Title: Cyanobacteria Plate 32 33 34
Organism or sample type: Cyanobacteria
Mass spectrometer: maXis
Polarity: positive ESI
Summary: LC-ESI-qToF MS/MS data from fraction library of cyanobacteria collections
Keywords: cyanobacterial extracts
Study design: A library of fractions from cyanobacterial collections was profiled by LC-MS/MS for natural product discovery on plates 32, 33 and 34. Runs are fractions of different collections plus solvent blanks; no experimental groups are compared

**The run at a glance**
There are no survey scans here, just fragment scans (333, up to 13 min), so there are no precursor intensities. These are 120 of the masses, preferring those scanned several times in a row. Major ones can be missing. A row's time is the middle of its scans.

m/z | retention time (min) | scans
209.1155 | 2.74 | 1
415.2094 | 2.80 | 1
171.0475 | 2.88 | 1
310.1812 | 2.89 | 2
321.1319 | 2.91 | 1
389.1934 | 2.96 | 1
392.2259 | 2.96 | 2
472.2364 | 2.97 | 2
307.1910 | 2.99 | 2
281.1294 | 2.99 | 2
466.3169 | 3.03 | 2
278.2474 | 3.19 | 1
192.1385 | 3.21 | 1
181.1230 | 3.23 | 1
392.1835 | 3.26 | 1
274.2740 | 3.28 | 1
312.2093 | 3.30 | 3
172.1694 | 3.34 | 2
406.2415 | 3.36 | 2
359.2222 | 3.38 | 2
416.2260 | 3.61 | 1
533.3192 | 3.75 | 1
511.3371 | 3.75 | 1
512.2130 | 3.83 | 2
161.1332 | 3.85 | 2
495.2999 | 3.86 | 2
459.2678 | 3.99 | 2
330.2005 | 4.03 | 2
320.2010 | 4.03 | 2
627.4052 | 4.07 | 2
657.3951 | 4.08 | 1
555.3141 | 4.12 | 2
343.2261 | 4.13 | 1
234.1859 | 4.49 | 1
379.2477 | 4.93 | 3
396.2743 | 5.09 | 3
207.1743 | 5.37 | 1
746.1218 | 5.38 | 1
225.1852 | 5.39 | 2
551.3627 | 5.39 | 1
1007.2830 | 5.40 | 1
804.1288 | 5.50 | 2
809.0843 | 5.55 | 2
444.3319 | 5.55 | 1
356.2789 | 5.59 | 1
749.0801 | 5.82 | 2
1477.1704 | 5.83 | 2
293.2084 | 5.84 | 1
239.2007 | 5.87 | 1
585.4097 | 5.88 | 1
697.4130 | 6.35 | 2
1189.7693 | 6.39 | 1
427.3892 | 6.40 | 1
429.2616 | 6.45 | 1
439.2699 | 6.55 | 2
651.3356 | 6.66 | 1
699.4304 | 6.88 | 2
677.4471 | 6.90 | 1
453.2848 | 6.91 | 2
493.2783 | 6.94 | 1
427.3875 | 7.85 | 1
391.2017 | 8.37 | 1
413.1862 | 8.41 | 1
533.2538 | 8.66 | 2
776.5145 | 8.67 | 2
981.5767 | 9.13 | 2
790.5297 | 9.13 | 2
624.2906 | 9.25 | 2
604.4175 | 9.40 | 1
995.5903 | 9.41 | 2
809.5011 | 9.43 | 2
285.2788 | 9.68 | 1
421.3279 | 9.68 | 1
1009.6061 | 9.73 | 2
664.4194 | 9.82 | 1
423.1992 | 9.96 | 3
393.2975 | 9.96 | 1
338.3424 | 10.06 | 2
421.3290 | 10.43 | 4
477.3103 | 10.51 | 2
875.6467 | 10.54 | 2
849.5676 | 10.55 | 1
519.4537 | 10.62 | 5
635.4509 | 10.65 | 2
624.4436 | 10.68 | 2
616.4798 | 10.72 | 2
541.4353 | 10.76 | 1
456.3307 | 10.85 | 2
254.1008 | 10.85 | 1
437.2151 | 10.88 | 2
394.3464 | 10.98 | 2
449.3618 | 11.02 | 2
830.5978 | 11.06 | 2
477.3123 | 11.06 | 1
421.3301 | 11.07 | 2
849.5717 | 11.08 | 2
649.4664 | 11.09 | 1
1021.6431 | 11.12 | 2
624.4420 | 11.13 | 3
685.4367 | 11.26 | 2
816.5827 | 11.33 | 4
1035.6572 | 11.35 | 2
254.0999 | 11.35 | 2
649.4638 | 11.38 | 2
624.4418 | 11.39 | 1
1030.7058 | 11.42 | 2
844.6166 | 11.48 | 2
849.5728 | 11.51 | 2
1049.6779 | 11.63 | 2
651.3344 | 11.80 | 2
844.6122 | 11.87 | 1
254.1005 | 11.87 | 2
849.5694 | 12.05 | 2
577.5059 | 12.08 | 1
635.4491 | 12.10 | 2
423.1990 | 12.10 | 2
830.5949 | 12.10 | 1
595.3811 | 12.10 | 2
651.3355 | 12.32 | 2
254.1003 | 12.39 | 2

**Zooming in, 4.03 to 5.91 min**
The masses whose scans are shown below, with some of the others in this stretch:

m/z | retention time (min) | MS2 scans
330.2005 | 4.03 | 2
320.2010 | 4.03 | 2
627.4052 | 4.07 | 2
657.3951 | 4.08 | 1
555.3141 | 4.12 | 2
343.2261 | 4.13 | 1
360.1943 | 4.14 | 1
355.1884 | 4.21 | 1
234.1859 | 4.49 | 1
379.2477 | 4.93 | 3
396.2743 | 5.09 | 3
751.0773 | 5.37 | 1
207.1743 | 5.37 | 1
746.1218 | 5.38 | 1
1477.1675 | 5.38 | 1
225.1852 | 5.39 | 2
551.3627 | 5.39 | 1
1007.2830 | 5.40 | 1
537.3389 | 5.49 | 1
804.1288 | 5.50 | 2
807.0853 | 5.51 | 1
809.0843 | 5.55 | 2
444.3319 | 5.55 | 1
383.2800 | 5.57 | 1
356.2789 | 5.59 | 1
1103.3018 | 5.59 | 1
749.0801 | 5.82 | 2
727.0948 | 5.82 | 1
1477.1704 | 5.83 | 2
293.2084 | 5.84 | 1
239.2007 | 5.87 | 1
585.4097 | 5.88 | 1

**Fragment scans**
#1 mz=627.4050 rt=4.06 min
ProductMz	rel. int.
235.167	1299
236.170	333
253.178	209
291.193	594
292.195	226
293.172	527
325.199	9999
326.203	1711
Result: Ion formula probably C32H60NaO10+. Confidence 0.87.
Peak formulas, by exact mass:
- 293.172: C15H26NaO4+
- 291.193: C16H28NaO3+
- 235.167: C13H24NaO2+

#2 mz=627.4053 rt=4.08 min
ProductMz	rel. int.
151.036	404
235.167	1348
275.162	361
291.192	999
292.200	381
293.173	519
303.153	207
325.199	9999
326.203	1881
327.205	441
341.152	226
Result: Ion formula probably C32H60NaO10+. Confidence 0.87.
Peak formulas, by exact mass:
- 291.192: C16H28NaO3+
- 235.167: C13H24NaO2+
- 151.036: C6H8NaO3+

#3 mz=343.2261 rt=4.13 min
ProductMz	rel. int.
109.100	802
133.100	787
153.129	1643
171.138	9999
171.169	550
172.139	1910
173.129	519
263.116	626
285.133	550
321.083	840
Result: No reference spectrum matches. Tentative formulas, best first: C22H31O3+ 0.19. Fragments with one fitting formula: 133.100 C10H13+.

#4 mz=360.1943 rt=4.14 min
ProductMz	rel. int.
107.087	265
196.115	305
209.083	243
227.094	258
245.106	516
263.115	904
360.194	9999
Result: Composition C22H27NNaO2+; not identified further. Another ion of the same compound would help confirm this.

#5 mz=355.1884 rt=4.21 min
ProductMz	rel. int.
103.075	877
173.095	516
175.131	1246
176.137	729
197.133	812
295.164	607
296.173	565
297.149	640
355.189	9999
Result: Ion formula probably C20H28NaO4+.

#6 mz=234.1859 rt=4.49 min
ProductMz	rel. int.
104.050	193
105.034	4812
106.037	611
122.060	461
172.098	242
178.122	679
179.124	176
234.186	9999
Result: [M+H]+ of C15H23NO; best candidate, uncertain: N,N-dibutylbenzamide, CCCCN(CCCC)C(=O)c1ccccc1. Confidence 0.51. Likely class: Benzene and substituted derivatives.
Peak formulas, by exact mass:
- 234.186: C15H24NO+ (precursor)
- 178.122: C11H16NO+ loss of C4H8
- 122.060: C7H8NO+
- 105.034: C7H5O+
- 104.050: C7H6N+
Candidates for C15H23NO [M+H]+, with the chance of each:
- N,N-dibutylbenzamide, CCCCN(CCCC)C(=O)c1ccccc1, p=0.51
- something else, p=0.49

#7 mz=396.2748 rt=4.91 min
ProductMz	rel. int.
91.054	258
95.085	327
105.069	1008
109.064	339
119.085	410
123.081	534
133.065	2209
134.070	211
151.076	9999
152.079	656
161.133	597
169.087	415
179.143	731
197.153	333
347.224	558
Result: Ion C22H38NO5+, likely [M+NH4]+ of C22H34O5; structure open. Confidence 0.88.
Peak formulas, by exact mass:
- 179.143: C12H19O+
- 169.087: C9H13O3+
- 161.133: C12H17+
- 151.076: C9H11O2+
- 133.065: C9H9O+
- 123.081: C8H11O+
- 119.085: C9H11+
- 105.069: C8H9+

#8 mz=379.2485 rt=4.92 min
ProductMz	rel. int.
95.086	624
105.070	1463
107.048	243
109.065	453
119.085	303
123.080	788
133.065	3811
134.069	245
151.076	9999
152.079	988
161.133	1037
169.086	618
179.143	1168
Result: Ion C22H35O5+, likely [M+H]+ of C22H34O5; structure open. Confidence 0.84.
Peak formulas, by exact mass:
- 179.143: C12H19O+
- 169.086: C9H13O3+
- 161.133: C12H17+
- 151.076: C9H11O2+
- 133.065: C9H9O+
- 123.080: C8H11O+
- 109.065: C7H9O+
- 105.070: C8H9+
- 95.086: C7H11+

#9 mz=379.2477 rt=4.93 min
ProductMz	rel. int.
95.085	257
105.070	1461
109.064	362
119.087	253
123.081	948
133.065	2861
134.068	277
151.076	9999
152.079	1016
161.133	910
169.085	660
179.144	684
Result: Ion C22H35O5+, likely [M+H]+ of C22H34O5; structure open. Confidence 0.84.
Peak formulas, by exact mass:
- 179.144: C12H19O+
- 169.085: C9H13O3+
- 161.133: C12H17+
- 151.076: C9H11O2+
- 133.065: C9H9O+
- 123.081: C8H11O+
- 105.070: C8H9+

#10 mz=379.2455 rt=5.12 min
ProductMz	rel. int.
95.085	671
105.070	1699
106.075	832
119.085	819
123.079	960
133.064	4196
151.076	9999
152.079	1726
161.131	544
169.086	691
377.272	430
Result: Ion C22H35O5+, likely [M+H]+ of C22H34O5; structure open. Confidence 0.83.
Peak formulas, by exact mass:
- 169.086: C9H13O3+
- 161.131: C12H17+
- 151.076: C9H11O2+
- 133.064: C9H9O+
- 123.079: C8H11O+
- 119.085: C9H11+
- 105.070: C8H9+
- 95.085: C7H11+

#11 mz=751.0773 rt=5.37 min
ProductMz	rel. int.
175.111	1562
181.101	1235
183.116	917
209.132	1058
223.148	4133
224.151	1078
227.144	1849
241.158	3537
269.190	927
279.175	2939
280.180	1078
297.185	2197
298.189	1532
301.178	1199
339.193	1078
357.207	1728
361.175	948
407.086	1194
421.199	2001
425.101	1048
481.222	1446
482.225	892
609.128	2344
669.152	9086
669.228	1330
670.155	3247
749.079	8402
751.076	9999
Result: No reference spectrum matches. No formula scored well.

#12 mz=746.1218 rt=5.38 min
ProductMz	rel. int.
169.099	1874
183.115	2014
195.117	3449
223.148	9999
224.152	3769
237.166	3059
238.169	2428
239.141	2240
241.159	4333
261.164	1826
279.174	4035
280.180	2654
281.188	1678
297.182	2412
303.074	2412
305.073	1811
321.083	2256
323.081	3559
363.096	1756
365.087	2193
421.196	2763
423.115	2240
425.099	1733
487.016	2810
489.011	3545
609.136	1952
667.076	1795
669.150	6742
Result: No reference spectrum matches. No formula scored well.

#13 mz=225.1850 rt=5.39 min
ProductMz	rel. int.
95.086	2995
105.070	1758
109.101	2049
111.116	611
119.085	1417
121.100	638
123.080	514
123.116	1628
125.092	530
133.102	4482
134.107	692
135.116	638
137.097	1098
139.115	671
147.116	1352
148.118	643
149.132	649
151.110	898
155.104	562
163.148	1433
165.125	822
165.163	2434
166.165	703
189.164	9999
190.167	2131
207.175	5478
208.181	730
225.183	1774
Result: Ion C14H25O2+, likely [M+H]+ of C14H24O2; structure open. Confidence 0.80.
Peak formulas, by exact mass:
- 225.183: C14H25O2+ (precursor)
- 207.175: C14H23O+ loss of H2O
- 189.164: C14H21+ loss of 2 H2O
- 165.163: C12H21+ loss of C2H4O2
- 163.148: C12H19+ loss of C2H6O2
- 149.132: C11H17+ loss of C3H8O2
- 147.116: C11H15+
- 137.097: C9H13O+ loss of C5H12O
- 135.116: C10H15+ loss of C4H10O2
- 123.116: C9H15+
- 123.080: C8H11O+
- 119.085: C9H11+
- 109.101: C8H13+
- 105.070: C8H9+
- 95.086: C7H11+

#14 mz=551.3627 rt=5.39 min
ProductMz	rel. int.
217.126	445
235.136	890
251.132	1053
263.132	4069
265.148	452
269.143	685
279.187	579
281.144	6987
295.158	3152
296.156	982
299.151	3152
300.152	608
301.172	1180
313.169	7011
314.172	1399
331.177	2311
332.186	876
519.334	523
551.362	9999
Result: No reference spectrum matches. Tentative formulas, best first: C28H57O6P2+ 0.29.

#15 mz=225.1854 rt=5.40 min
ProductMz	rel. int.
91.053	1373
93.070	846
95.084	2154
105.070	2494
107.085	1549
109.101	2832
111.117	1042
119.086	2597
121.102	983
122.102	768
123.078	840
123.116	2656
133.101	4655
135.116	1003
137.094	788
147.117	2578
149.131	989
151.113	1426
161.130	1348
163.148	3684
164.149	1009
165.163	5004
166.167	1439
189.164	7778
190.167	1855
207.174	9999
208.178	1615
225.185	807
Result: Ion C14H25O2+, likely [M+H]+ of C14H24O2; structure open. Confidence 0.80.
Peak formulas, by exact mass:
- 225.185: C14H25O2+ (precursor)
- 207.174: C14H23O+ loss of H2O
- 189.164: C14H21+ loss of 2 H2O
- 165.163: C12H21+ loss of C2H4O2
- 163.148: C12H19+ loss of C2H6O2
- 149.131: C11H17+ loss of C3H8O2
- 147.117: C11H15+
- 135.116: C10H15+ loss of C4H10O2
- 123.116: C9H15+
- 121.102: C9H13+
- 119.086: C9H11+
- 111.117: C8H15+
- 109.101: C8H13+
- 107.085: C8H11+
- 105.070: C8H9+
- 93.070: C7H9+
- 91.053: C7H7+

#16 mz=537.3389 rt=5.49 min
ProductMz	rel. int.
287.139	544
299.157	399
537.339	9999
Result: [M+Na]+ of C28H50O8; best candidate, uncertain: CC(C)(C)CC(C)(C)c1ccc(OCCOCCOCCOCCOCCOCCOCCO)cc1. A better scan would help confirm this. Confidence 0.63.
Candidates for C28H50O8 [M+Na]+, with the chance of each:
- CC(C)(C)CC(C)(C)c1ccc(OCCOCCOCCOCCOCCOCCOCCO)cc1, p=0.63
- something else, p=0.37

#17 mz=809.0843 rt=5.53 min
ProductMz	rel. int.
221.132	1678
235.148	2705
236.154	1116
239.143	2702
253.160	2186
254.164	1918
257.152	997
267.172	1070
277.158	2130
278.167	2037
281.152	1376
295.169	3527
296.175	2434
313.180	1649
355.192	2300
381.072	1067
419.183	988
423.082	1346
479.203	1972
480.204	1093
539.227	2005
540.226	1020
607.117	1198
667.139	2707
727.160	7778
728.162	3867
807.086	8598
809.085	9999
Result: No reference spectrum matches. No formula scored well.

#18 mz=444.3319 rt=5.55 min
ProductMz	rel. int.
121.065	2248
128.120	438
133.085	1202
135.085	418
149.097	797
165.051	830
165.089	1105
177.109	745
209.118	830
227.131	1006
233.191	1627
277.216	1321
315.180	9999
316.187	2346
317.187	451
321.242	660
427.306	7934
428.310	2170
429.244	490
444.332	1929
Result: Likely CC(C)(C)CC(C)(C)c1ccc(OCCOCCOCCOCCOCCO)cc1 (C24H42O6, [M+NH4]+). Confidence 0.74. Likely class: Benzene and substituted derivatives.
Peak formulas, by exact mass:
- 444.332: C24H46NO6+ (precursor)
- 427.306: C24H43O6+ loss of NH3
- 315.180: C16H27O6+ (*c1ccc(OCCOCCOCCOCCOCCO)cc1)
- 233.191: C16H25O+ (*CCOc1ccc(C(C)(C)CC(C)(C)C)cc1)
- 227.131: C15H17NO+•
- 209.118: C12H17O3+
- 121.065: C8H9O+
Candidates for C24H42O6 [M+NH4]+, with the chance of each:
- CC(C)(C)CC(C)(C)c1ccc(OCCOCCOCCOCCOCCO)cc1, p=0.74
- CCCCCC(C)(C)c1ccc(OCCOCCOCCOCCOCCO)cc1, p=0.05
- something else, p=0.21

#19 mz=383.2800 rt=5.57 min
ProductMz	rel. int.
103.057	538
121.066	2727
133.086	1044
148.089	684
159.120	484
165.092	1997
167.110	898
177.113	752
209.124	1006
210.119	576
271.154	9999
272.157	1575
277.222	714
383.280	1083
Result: Likely Triton X-45(n=4), CC(C)(C)CC(C)(C)c1ccc(OCCOCCOCCOCCO)cc1 (C22H38O5, [M+H]+). Confidence 0.70. Likely class: Benzene and substituted derivatives. A better scan would help confirm this.
Peak formulas, by exact mass:
- 383.280: C22H39O5+ (precursor)
- 271.154: C14H23O5+ (*c1ccc(OCCOCCOCCOCCO)cc1)
- 165.092: C10H13O2+
Candidates for C22H38O5 [M+H]+, with the chance of each:
- Triton X-45(n=4), CC(C)(C)CC(C)(C)c1ccc(OCCOCCOCCOCCO)cc1, p=0.70
- something else, p=0.30

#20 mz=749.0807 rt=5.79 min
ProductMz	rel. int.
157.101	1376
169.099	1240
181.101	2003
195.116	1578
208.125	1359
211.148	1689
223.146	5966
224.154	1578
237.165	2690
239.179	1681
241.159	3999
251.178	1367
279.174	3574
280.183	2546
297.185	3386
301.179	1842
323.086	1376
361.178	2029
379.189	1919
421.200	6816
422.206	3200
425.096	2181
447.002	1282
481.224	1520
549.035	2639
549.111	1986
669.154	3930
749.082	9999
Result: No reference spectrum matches. No formula scored well. Fragments with one fitting formula: 157.101 C12H13+.

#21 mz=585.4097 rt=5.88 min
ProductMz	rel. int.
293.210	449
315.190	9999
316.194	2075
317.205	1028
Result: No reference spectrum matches. Tentative formulas, best first: C35H57N2O3S+ 0.20.

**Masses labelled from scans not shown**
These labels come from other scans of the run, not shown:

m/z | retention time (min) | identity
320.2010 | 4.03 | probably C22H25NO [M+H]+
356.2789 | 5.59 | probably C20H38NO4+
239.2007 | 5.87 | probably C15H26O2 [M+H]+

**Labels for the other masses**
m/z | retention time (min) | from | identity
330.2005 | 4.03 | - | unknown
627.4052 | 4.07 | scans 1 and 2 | tentatively C32H60NaO10+
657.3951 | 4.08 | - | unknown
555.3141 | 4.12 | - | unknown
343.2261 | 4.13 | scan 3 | unknown
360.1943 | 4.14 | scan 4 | probably C22H27NNaO2+
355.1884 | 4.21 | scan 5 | tentatively C20H28NaO4+
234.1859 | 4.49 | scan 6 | tentatively N,N-dibutylbenzamide, C15H23NO [M+H]+, usually a lab contaminant
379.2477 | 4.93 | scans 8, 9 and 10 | probably C22H34O5 [M+H]+
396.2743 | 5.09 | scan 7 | probably C22H34O5 [M+NH4]+
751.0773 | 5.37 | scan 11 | unknown
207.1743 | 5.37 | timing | probably [M+H-H2O]+ of the molecule that gives 225.1852 (C14H24O2)
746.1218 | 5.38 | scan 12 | unknown
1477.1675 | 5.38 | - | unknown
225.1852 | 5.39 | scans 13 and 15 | probably C14H24O2 [M+H]+
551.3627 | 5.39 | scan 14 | unknown
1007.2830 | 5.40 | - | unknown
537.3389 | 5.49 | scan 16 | tentatively CC(C)(C)CC(C)(C)c1ccc(OCCOCCOCCOCCOCCOCCOCCO)cc1, C28H50O8 [M+Na]+, usually a lab contaminant
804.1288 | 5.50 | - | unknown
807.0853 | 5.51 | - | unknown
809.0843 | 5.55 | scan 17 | unknown
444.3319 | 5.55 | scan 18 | likely CC(C)(C)CC(C)(C)c1ccc(OCCOCCOCCOCCOCCO)cc1, C24H42O6 [M+NH4]+, usually a lab contaminant
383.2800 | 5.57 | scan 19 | likely Triton X-45(n=4), C22H38O5 [M+H]+, usually a lab contaminant
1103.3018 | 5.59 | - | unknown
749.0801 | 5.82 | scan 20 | unknown
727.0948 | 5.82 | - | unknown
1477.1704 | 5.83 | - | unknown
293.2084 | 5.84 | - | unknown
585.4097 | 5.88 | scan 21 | unknown

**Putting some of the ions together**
- At 5.39 min, 2 masses probably come from one molecule, C14H24O2: 225.1852 [M+H]+ and 207.1743 [M+H-H2O]+.